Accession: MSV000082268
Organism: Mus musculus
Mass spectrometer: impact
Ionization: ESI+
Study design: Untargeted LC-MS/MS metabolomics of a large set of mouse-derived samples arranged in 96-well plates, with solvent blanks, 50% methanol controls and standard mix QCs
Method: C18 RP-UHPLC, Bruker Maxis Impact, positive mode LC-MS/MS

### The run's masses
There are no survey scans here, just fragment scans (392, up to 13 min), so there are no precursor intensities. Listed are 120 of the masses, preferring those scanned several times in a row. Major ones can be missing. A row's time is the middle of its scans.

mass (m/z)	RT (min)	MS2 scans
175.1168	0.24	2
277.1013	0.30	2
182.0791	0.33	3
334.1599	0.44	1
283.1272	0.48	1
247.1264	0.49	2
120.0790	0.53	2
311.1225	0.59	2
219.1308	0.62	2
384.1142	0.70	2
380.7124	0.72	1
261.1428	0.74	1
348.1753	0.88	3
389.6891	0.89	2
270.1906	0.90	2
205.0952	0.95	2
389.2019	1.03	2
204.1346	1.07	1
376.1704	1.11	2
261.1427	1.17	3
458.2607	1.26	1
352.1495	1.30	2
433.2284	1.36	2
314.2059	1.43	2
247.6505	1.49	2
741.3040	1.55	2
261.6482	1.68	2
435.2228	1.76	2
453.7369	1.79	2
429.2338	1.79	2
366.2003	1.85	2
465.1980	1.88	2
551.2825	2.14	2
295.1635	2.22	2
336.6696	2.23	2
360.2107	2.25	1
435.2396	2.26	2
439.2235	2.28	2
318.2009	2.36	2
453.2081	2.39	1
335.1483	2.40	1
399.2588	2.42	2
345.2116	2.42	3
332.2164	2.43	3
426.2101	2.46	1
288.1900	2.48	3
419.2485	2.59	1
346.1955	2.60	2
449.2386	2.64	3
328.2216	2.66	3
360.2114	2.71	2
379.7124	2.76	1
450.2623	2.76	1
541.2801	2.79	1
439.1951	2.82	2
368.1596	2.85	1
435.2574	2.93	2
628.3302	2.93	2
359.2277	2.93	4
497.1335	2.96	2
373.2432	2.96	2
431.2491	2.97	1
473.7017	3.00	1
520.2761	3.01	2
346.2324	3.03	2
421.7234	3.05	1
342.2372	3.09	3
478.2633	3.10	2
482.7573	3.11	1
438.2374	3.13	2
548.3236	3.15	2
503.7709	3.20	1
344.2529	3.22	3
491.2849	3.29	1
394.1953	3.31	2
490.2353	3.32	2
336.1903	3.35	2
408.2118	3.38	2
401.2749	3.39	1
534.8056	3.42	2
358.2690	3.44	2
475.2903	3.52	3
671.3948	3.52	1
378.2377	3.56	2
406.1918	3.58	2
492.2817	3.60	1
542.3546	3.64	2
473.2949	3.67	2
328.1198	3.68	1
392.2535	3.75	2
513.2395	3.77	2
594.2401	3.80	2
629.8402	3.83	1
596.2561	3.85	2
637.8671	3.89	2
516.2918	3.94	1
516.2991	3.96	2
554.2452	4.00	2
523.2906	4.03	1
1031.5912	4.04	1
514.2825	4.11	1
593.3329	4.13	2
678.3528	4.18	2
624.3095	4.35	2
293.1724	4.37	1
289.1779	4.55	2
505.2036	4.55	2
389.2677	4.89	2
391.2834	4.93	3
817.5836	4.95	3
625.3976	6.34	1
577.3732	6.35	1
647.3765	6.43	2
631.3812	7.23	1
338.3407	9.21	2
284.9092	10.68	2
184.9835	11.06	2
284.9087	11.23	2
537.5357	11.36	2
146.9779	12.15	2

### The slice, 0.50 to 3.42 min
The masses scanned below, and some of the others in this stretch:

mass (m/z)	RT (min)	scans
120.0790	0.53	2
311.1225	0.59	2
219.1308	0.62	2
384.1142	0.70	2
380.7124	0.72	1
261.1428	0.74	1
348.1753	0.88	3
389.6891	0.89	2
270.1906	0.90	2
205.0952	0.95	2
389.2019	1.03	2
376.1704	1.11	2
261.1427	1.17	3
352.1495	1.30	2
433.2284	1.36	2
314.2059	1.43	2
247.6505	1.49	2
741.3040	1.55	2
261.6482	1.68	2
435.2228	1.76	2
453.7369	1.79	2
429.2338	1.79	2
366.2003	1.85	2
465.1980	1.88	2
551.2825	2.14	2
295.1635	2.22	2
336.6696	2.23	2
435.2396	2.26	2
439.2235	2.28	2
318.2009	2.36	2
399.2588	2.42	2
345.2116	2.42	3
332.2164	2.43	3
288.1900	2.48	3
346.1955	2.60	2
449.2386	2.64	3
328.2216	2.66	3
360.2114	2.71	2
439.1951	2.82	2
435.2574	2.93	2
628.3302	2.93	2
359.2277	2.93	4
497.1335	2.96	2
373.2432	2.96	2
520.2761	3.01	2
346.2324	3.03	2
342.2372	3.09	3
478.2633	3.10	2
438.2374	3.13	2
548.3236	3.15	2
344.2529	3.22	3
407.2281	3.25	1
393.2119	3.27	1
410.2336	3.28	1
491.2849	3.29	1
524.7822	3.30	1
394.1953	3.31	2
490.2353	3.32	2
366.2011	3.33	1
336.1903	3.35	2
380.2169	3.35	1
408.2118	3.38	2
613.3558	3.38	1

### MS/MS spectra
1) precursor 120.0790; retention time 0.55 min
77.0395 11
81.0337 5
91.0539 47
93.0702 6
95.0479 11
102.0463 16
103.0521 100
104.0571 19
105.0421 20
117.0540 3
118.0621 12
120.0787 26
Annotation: Ion formula C8H10N+; adduct and structure open.
Annotated peaks:
91.0539: C7H7+
93.0702: C7H9+
103.0521: C8H7+

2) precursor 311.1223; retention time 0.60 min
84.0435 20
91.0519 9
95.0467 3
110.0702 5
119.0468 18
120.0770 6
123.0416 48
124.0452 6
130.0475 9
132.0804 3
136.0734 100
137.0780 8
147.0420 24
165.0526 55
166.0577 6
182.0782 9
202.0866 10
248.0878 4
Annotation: Level 2: Glutamyltyrosine | C14H18N2O6 | [M+H]+ | NC(CCC(=O)NC(Cc1ccc(O)cc1)C(=O)O)C(=O)O.
Annotated peaks:
84.0435: C4H6NO+
91.0519: C7H7+ benzyl/tropylium
95.0467: C6H7O+ from *c1ccc(O)cc1
119.0468: C8H7O+
123.0416: C7H7O2+
130.0475: C5H8NO3+ from *C(=O)CCC(N)C(=O)O
147.0420: C9H7O2+
165.0526: C9H9O3+ from *C(Cc1ccc(O)cc1)C(=O)O
182.0782: C9H12NO3+ from *NC(Cc1ccc(O)cc1)C(=O)O
248.0878: C13H14NO4+

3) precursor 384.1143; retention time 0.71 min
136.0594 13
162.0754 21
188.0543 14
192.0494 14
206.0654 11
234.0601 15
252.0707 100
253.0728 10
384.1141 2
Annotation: S-N6-succinyladenosine, C14H17N5O8, [M+H]+, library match (level 2). SMILES O=C(O)CC(Nc1ncnc2c1ncn2C1OC(CO)C(O)C1O)C(=O)O No standard was run, so an isomer is possible. Class: Purine nucleosides.
Annotated peaks:
252.0707: C9H10N5O4+ from *n1cnc2c(NC(CC(=O)O)C(=O)O)ncnc21
384.1141: precursor

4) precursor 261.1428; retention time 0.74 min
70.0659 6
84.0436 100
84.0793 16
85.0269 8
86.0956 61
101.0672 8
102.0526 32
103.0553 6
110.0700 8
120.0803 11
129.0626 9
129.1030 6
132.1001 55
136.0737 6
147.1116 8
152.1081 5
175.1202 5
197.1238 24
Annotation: Ion C11H21N2O5+, likely [M+H]+ of C11H20N2O5; structure open. Likely class: Carboxylic acids and derivatives.
Structure candidates for C11H20N2O5 [M+H]+, most likely first:
Glu-Leu, CC(C)CC(NC(=O)C(N)CCC(=O)O)C(=O)O, p=50%
glutamylisoleucine, CCC(C)C(NC(=O)C(N)CCC(=O)O)C(=O)O, p=4%
not listed, p=46%
Annotated peaks:
84.0436: C4H6NO+
84.0793: C5H10N+
85.0269: C4H5O2+
86.0956: C5H12N+
102.0526: C4H8NO2+
132.1001: C6H14NO2+
147.1116: C6H15N2O2+

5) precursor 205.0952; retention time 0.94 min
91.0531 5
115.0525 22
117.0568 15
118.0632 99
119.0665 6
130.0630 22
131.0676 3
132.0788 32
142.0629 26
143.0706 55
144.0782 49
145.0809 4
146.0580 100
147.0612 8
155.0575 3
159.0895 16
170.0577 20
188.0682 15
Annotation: Neutral formula C11H12N2O2 ([M+H]+); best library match Tryptophan, SMILES c1ccc2[nH]cc(CC(N)C(=O)O)c2c1.
Annotated peaks:
91.0531: C7H7+
115.0525: C9H7+
118.0632: C8H8N+ from *c1c[nH]c2ccccc12
130.0630: C9H8N+ indolylmethyl (quinolinium)
132.0788: C9H10N+ from *Cc1c[nH]c2ccccc12
142.0629: C10H8N+
144.0782: C10H10N+
146.0580: C9H8NO+
159.0895: C10H11N2+ tryptophan immonium
170.0577: C11H8NO+
188.0682: C11H10NO2+

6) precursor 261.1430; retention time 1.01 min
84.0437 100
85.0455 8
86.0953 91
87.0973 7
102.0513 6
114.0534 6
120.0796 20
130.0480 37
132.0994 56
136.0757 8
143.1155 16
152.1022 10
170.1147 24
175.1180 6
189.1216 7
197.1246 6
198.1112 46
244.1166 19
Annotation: C11H20N2O5, [M+H]+: gamma-Glutamylleucine or an isomer (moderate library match). CC(C)CC(NC(=O)CCC(N)C(=O)O)C(=O)O.
Annotated peaks:
84.0437: C4H6NO+
86.0953: C5H12N+
130.0480: C5H8NO3+
132.0994: C6H14NO2+
170.1147: C9H16NO2+
198.1112: C10H16NO3+
244.1166: C11H18NO5+

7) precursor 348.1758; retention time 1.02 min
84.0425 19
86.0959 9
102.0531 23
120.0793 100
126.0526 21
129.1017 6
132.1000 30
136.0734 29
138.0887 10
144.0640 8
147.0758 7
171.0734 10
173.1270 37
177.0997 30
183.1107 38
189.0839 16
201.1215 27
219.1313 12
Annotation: Ion C14H26N3O7+, likely [M+H]+ of C14H25N3O7; structure open.
Annotated peaks:
84.0425: C4H6NO+
86.0959: C5H12N+
102.0531: C4H8NO2+
126.0526: C6H8NO2+
129.1017: C6H13N2O+
132.1000: C6H14NO2+
138.0887: C8H12NO+
144.0640: C6H10NO3+
147.0758: C5H11N2O3+
171.0734: C7H11N2O3+
173.1270: C8H17N2O2+
177.0997: C10H13N2O+
183.1107: C9H15N2O2+
189.0839: C7H13N2O4+
201.1215: C9H17N2O3+
219.1313: C9H19N2O4+

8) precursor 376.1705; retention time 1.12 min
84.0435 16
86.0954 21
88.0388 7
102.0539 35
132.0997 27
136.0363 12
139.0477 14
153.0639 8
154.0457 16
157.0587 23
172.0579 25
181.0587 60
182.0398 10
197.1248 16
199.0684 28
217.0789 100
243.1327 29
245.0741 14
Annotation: Ion C15H26N3O8+, likely [M+H]+ of C15H25N3O8; structure open. Likely class: Polypeptides.
Structure candidates for C15H25N3O8 [M+H]+, most likely first:
Asp-Glu-Leu, CC(C)CC(NC(=O)C(CCC(=O)O)NC(=O)C(N)CC(=O)O)C(=O)O, p=10%
Asp-Glu-Ile, CCC(C)C(NC(=O)C(CCC(=O)O)NC(=O)C(N)CC(=O)O)C(=O)O, p=7%
Glu-Asp-Ile, CCC(C)C(NC(=O)C(CC(=O)O)NC(=O)C(N)CCC(=O)O)C(=O)O, p=4%
not listed, p=79%
Annotated peaks:
84.0435: C4H6NO+
86.0954: C5H12N+
88.0388: C3H6NO2+
102.0539: C4H8NO2+
132.0997: C6H14NO2+
136.0363: C7H6NO2+
139.0477: C6H7N2O2+
153.0639: C7H9N2O2+
157.0587: C6H9N2O3+
172.0579: C7H10NO4+
181.0587: C8H9N2O3+
182.0398: C3H8N3O6+
197.1248: C10H17N2O2+
199.0684: C8H11N2O4+
217.0789: C8H13N2O5+
243.1327: C11H19N2O4+
245.0741: C9H13N2O6+

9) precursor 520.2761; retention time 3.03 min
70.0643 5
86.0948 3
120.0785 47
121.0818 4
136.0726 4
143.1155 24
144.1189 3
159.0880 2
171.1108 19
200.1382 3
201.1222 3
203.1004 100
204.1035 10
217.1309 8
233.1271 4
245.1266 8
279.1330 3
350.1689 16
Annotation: Ion C25H38N5O7+, likely [M+H]+ of C25H37N5O7; structure open. Likely class: Polypeptides.
Annotated peaks:
70.0643: C4H8N+
143.1155: C7H15N2O+
171.1108: C8H15N2O2+
203.1004: C8H15N2O4+
217.1309: C13H17N2O+
245.1266: C14H17N2O2+

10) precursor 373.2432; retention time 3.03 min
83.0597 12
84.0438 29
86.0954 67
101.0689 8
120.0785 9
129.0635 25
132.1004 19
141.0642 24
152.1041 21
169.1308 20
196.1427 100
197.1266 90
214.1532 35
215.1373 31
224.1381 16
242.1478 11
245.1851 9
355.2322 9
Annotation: Ion C17H33N4O5+, likely [M+H]+ of C17H32N4O5; structure open.
Annotated peaks:
83.0597: C4H7N2+
84.0438: C4H6NO+
86.0954: C5H12N+
101.0689: C4H9N2O+
129.0635: C5H9N2O2+
132.1004: C6H14NO2+
141.0642: C6H9N2O2+
169.1308: C9H17N2O+
196.1427: C10H18N3O+
197.1266: C10H17N2O2+
214.1532: C10H20N3O2+
215.1373: C10H19N2O3+
224.1381: C11H18N3O2+
242.1478: C11H20N3O3+
245.1851: C12H25N2O3+
355.2322: C17H31N4O4+

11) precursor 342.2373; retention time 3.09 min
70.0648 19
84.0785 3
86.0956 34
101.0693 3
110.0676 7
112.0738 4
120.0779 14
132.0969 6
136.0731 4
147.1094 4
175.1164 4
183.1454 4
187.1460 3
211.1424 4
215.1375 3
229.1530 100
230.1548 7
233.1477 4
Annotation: [M+H]+ of C17H31N3O4. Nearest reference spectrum diprotin A, OC(=O)C(NC(=O)C1CCCN1C(=O)C(N)C(C)CC)C(C)CC; the fit is partial, so an isomer is as likely. Class: Carboxylic acids and derivatives.
Annotated peaks:
70.0648: C4H8N+
86.0956: C5H12N+
211.1424: C11H19N2O2+
229.1530: C11H21N2O3+

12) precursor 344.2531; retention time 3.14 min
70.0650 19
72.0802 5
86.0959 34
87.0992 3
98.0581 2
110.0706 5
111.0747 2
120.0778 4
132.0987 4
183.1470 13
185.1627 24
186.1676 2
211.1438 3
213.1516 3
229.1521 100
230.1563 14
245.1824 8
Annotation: Ion C17H34N3O4+, likely [M+H]+ of C17H33N3O4; structure open.
Annotated peaks:
70.0650: C4H8N+
72.0802: C4H10N+
86.0959: C5H12N+
110.0706: C5H8N3+
183.1470: C10H19N2O+
185.1627: C10H21N2O+
229.1521: C11H21N2O3+
245.1824: C12H25N2O3+

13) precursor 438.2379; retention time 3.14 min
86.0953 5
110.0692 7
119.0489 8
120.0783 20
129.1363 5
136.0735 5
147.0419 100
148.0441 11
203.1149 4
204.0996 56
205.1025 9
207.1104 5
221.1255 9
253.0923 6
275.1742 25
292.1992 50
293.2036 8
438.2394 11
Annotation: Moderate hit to Dicoumaroyl Spermidine, C(=Cc1ccc(O)cc1)C(=O)NCCCCNCCCNC(=O)C=Cc1ccc(O)cc1; C25H31N3O4 as [M+H]+. The formula is firmer than the structure. Class: Benzene and substituted derivatives.
Annotated peaks:
119.0489: C8H7O+
129.1363: C7H17N2+
147.0419: C9H7O2+
203.1149: C12H15N2O+
204.0996: C12H14NO2+
221.1255: C12H17N2O2+

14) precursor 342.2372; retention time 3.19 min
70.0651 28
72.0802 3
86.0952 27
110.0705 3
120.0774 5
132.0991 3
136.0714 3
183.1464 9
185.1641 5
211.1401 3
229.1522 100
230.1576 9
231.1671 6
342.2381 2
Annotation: C17H31N3O4, seen as [M+H]+. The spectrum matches diprotin A, CCC(C)C(N)C(=O)N1CCCC1C(=O)NC(C(=O)O)C(C)CC (MSI level 2). Stereochemistry is not determined. Belongs to Carboxylic acids and derivatives.
Annotated peaks:
70.0651: C4H8N+
72.0802: C4H10N+
86.0952: C5H12N+
132.0991: C6H14NO2+
183.1464: C10H19N2O+
211.1401: C11H19N2O2+
229.1522: C11H21N2O3+
342.2381: precursor

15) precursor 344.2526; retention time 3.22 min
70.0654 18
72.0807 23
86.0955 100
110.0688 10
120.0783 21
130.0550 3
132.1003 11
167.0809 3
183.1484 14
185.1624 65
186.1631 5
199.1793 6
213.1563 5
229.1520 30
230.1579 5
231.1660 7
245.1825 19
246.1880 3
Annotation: Ion C17H34N3O4+, likely [M+H]+ of C17H33N3O4; structure open.
Annotated peaks:
70.0654: C4H8N+
72.0807: C4H10N+
86.0955: C5H12N+
110.0688: C5H8N3+
132.1003: C6H14NO2+
183.1484: C10H19N2O+
185.1624: C10H21N2O+
199.1793: C11H23N2O+
213.1563: C11H21N2O2+
229.1520: C11H21N2O3+
231.1660: C11H23N2O3+
245.1825: C12H25N2O3+

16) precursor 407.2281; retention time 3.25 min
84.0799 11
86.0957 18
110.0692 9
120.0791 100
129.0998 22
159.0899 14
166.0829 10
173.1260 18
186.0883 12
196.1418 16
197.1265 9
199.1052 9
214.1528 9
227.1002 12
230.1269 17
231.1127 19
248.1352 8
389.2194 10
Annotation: Ion C20H31N4O5+, likely [M+H]+ of C20H30N4O5; structure open. Likely class: Polypeptides.
Structure candidates for C20H30N4O5 [M+H]+, most likely first:
Gln-Phe-Leu, CC(C)CC(NC(=O)C(Cc1ccccc1)NC(=O)C(N)CCC(N)=O)C(=O)O, p=10%
Gln-Phe-Ile, CCC(C)C(NC(=O)C(Cc1ccccc1)NC(=O)C(N)CCC(N)=O)C(=O)O, p=6%
not listed, p=84%
Annotated peaks:
84.0799: C5H10N+
86.0957: C5H12N+
110.0692: C5H8N3+
129.0998: C6H13N2O+
159.0899: C10H11N2+
173.1260: C8H17N2O2+
186.0883: C12H12NO+
196.1418: C10H18N3O+
197.1265: C10H17N2O2+
199.1052: C9H15N2O3+
214.1528: C10H20N3O2+
227.1002: C10H15N2O4+
230.1269: C13H16N3O+
231.1127: C18H15+
248.1352: C13H18N3O2+

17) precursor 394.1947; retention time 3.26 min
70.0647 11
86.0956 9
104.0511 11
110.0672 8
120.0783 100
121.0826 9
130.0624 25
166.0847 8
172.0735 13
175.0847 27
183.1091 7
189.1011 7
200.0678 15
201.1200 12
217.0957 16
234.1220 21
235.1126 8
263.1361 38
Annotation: Ion C19H28N3O6+, likely [M+H]+ of C19H27N3O6; structure open.
Structure candidates for C19H27N3O6 [M+H]+, most likely first:
Asp-Phe-Leu, CC(C)CC(NC(=O)C(Cc1ccccc1)NC(=O)C(N)CC(=O)O)C(=O)O, p=15%
Asp-Phe-Ile, CCC(C)C(NC(=O)C(Cc1ccccc1)NC(=O)C(N)CC(=O)O)C(=O)O, p=8%
not listed, p=77%
Annotated peaks:
70.0647: C4H8N+
86.0956: C5H12N+
130.0624: C9H8N+
166.0847: C9H12NO2+
172.0735: C11H10NO+
175.0847: C10H11N2O+
183.1091: C9H15N2O2+
189.1011: C11H13N2O+
200.0678: C12H10NO2+
201.1200: C9H17N2O3+
217.0957: C12H13N2O2+
234.1220: C12H16N3O2+
263.1361: C14H19N2O3+

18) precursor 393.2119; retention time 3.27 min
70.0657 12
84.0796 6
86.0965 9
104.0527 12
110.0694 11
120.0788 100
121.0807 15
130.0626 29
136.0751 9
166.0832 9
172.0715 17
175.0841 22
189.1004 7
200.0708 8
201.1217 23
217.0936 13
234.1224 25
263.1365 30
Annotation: Ion C19H29N4O5+, likely [M+H]+ of C19H28N4O5; structure open. Likely class: Polypeptides.
Annotated peaks:
70.0657: C4H8N+
84.0796: C5H10N+
86.0965: C5H12N+
110.0694: C5H8N3+
130.0626: C9H8N+
175.0841: C10H11N2O+
189.1004: C11H13N2O+
201.1217: C9H17N2O3+
217.0936: C12H13N2O2+
234.1224: C12H16N3O2+
263.1365: C14H19N2O3+

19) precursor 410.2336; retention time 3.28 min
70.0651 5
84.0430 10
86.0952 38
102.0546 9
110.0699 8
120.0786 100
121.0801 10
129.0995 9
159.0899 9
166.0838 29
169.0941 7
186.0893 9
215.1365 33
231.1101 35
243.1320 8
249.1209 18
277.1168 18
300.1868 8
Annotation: Small ions: 102.0546 C4H8NO2+, 86.0952 C5H12N+, 70.0651 C4H8N+. Commonly read as 86.0952 (leucine or isoleucine immonium), though other structures fit. No formula scored well. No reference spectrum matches.

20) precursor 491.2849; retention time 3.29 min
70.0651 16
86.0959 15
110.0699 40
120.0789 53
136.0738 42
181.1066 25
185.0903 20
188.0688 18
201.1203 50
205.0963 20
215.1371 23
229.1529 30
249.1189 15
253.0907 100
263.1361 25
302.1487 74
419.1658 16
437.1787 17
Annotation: Ion C25H39N4O6+, likely [M+H]+ of C25H38N4O6; structure open. Likely class: Carboxylic acids and derivatives. This scan alone may not settle the call.
Annotated peaks:
70.0651: C4H8N+
86.0959: C5H12N+
110.0699: C5H8N3+
185.0903: C8H13N2O3+
188.0688: C11H10NO2+
201.1203: C9H17N2O3+
205.0963: C11H13N2O2+
215.1371: C10H19N2O3+
229.1529: C11H21N2O3+
253.0907: C10H13N4O4+
263.1361: C14H19N2O3+
302.1487: C16H20N3O3+

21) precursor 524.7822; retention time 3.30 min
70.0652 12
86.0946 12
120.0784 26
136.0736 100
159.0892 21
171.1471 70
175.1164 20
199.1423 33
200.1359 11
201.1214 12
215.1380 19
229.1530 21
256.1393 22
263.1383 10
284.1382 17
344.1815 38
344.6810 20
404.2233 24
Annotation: Small ions: 86.0946 C5H12N+, 70.0652 C4H8N+. No formula scored well. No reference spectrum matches.

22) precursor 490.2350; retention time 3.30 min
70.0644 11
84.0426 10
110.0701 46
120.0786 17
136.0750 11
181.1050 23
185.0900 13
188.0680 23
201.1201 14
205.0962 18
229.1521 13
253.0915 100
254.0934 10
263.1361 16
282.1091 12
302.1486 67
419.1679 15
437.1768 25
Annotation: Small ions: 70.0644 C4H8N+. No formula scored well. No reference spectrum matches.

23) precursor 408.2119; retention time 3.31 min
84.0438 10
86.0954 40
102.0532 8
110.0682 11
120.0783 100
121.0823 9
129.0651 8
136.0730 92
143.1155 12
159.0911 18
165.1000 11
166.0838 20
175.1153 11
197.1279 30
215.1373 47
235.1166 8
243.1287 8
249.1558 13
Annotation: Ion C20H30N3O6+, likely [M+H]+ of C20H29N3O6; structure open.
Structure candidates for C20H29N3O6 [M+H]+, most likely first:
Glu-Ile-Phe, CCC(C)C(NC(=O)C(N)CCC(=O)O)C(=O)NC(Cc1ccccc1)C(=O)O, p=15%
Glu-Leu-Phe, CC(C)CC(NC(=O)C(N)CCC(=O)O)C(=O)NC(Cc1ccccc1)C(=O)O, p=12%
not listed, p=73%
Annotated peaks:
84.0438: C4H6NO+
86.0954: C5H12N+
102.0532: C4H8NO2+
129.0651: C5H9N2O2+
143.1155: C7H15N2O+
159.0911: C10H11N2+
165.1000: C9H13N2O+
166.0838: C9H12NO2+
197.1279: C10H17N2O2+
215.1373: C10H19N2O3+
235.1166: C10H19O6+
249.1558: C14H21N2O2+

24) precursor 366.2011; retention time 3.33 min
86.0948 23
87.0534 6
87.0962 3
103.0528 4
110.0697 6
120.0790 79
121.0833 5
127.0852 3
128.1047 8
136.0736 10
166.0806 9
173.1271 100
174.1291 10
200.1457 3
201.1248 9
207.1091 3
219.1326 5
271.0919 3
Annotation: [M+H]+ of C18H27N3O5; a weak lead is Ser-Leu-Phe, CC(C)CC(NC(=O)C(N)CO)C(=O)NC(Cc1ccccc1)C(=O)O or something close to it. Likely class: Polypeptides.
Structure candidates for C18H27N3O5 [M+H]+, most likely first:
Ser-Leu-Phe, CC(C)CC(NC(=O)C(N)CO)C(=O)NC(Cc1ccccc1)C(=O)O, p=26%
Ser-Ile-Phe, CCC(C)C(NC(=O)C(N)CO)C(=O)NC(Cc1ccccc1)C(=O)O, p=7%
not listed, p=67%
Annotated peaks:
86.0948: C5H12N+
87.0534: C3H7N2O+
110.0697: C5H8N3+
128.1047: C7H14NO+
166.0806: C4H12N3O4+
173.1271: C8H17N2O2+
201.1248: C14H17O+
219.1326: C9H19N2O4+

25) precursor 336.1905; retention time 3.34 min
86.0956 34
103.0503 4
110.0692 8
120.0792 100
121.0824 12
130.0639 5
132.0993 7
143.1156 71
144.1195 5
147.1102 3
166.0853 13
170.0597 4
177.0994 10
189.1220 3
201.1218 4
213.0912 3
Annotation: [M+H]+ of C17H25N3O4; a weak lead is Gly-Leu-Phe, CC(C)CC(NC(=O)CN)C(=O)NC(Cc1ccccc1)C(=O)O or something close to it.
Structure candidates for C17H25N3O4 [M+H]+, most likely first:
Gly-Leu-Phe, CC(C)CC(NC(=O)CN)C(=O)NC(Cc1ccccc1)C(=O)O, p=19%
Leu-Gly-Phe, CC(C)CC(N)C(=O)NCC(=O)NC(Cc1ccccc1)C(=O)O, p=6%
Gly-Ile-Phe, CCC(C)C(NC(=O)CN)C(=O)NC(Cc1ccccc1)C(=O)O, p=6%
Gly-Phe-Leu, CC(C)CC(NC(=O)C(Cc1ccccc1)NC(=O)CN)C(=O)O, p=3%
not listed, p=66%
Annotated peaks:
86.0956: C5H12N+
110.0692: C5H8N3+
130.0639: C9H8N+
132.0993: C6H14NO2+
143.1156: C7H15N2O+
166.0853: C9H12NO2+
177.0994: C10H13N2O+

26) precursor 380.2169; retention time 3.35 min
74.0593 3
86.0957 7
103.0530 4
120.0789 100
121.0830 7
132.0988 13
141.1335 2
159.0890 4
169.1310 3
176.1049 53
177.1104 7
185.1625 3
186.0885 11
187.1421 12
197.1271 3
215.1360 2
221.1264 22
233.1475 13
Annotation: [M+H]+ of C19H29N3O5; a weak lead is Phe-Leu-Thr, CC(C)CC(NC(=O)C(N)Cc1ccccc1)C(=O)NC(C(=O)O)C(C)O or something close to it.
Annotated peaks:
86.0957: C5H12N+
176.1049: C11H14NO+
186.0885: C12H12NO+
187.1421: C9H19N2O2+
221.1264: C12H17N2O2+
233.1475: C10H21N2O4+

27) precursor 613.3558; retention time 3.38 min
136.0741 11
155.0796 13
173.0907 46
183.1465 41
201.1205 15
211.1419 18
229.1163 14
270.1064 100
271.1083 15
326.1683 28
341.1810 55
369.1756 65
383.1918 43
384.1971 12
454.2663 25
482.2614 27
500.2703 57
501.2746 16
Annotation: Best ion formula, uncertain: C28H49N6O9+.
Annotated peaks:
155.0796: C7H11N2O2+
173.0907: C7H13N2O3+
183.1465: C10H19N2O+
201.1205: C9H17N2O3+
211.1419: C11H19N2O2+
270.1064: C11H16N3O5+
326.1683: C15H24N3O5+
341.1810: C15H25N4O5+
369.1756: C16H25N4O6+
383.1918: C17H27N4O6+
454.2663: C26H36N3O4+
482.2614: C27H36N3O5+

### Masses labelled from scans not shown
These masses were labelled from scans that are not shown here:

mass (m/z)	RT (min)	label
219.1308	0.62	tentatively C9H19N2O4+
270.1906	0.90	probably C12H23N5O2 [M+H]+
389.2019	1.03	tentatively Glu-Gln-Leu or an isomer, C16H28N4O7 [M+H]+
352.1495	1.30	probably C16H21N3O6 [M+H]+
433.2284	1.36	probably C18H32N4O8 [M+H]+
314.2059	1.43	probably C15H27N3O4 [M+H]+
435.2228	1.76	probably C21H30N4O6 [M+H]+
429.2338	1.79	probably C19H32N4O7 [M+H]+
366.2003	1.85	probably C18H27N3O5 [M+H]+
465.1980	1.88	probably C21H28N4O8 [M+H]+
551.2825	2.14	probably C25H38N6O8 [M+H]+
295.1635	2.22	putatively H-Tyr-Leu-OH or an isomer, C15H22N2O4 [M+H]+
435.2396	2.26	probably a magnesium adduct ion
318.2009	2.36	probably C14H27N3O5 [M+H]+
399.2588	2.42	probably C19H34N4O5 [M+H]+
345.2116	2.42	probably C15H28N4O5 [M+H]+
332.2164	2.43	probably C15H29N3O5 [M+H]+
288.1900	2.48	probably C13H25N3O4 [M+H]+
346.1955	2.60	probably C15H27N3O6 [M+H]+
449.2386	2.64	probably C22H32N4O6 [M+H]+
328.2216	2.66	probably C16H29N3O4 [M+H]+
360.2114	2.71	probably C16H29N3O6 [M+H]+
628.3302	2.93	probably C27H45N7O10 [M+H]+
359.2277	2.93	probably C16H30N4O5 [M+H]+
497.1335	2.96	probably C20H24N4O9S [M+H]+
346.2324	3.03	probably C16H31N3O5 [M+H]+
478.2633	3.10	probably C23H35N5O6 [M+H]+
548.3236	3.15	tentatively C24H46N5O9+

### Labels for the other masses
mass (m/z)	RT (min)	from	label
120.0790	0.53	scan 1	C8H10N+
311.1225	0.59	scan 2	putatively Glutamyltyrosine, C14H18N2O6 [M+H]+
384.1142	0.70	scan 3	putatively S-N6-succinyladenosine, C14H17N5O8 [M+H]+
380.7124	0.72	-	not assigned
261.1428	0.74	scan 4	probably C11H20N2O5 [M+H]+
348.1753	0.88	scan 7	probably C14H25N3O7 [M+H]+
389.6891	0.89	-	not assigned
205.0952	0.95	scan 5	putatively Tryptophan, C11H12N2O2 [M+H]+
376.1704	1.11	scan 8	probably C15H25N3O8 [M+H]+
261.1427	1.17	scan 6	tentatively gamma-Glutamylleucine or an isomer, C11H20N2O5 [M+H]+
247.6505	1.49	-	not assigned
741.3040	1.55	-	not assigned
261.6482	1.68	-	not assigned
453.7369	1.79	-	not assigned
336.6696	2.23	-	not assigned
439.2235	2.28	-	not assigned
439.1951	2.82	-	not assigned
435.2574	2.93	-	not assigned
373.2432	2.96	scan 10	probably C17H32N4O5 [M+H]+
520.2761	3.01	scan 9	probably C25H37N5O7 [M+H]+
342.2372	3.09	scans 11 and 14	putatively diprotin A or an isomer, C17H31N3O4 [M+H]+
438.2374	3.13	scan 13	tentatively Dicoumaroyl Spermidine or an isomer, C25H31N3O4 [M+H]+
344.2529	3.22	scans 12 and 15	probably C17H33N3O4 [M+H]+
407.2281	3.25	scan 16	probably C20H30N4O5 [M+H]+
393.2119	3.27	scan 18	probably C19H28N4O5 [M+H]+
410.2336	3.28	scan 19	not assigned
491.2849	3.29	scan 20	probably C25H38N4O6 [M+H]+
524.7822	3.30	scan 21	not assigned
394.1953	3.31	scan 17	probably C19H27N3O6 [M+H]+
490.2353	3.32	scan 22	not assigned
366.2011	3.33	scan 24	tentatively Ser-Leu-Phe or an isomer, C18H27N3O5 [M+H]+
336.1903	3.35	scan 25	tentatively Gly-Leu-Phe or an isomer, C17H25N3O4 [M+H]+
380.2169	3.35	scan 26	tentatively Phe-Leu-Thr or an isomer, C19H29N3O5 [M+H]+
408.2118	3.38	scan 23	probably C20H29N3O6 [M+H]+
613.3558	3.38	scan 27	tentatively C28H49N6O9+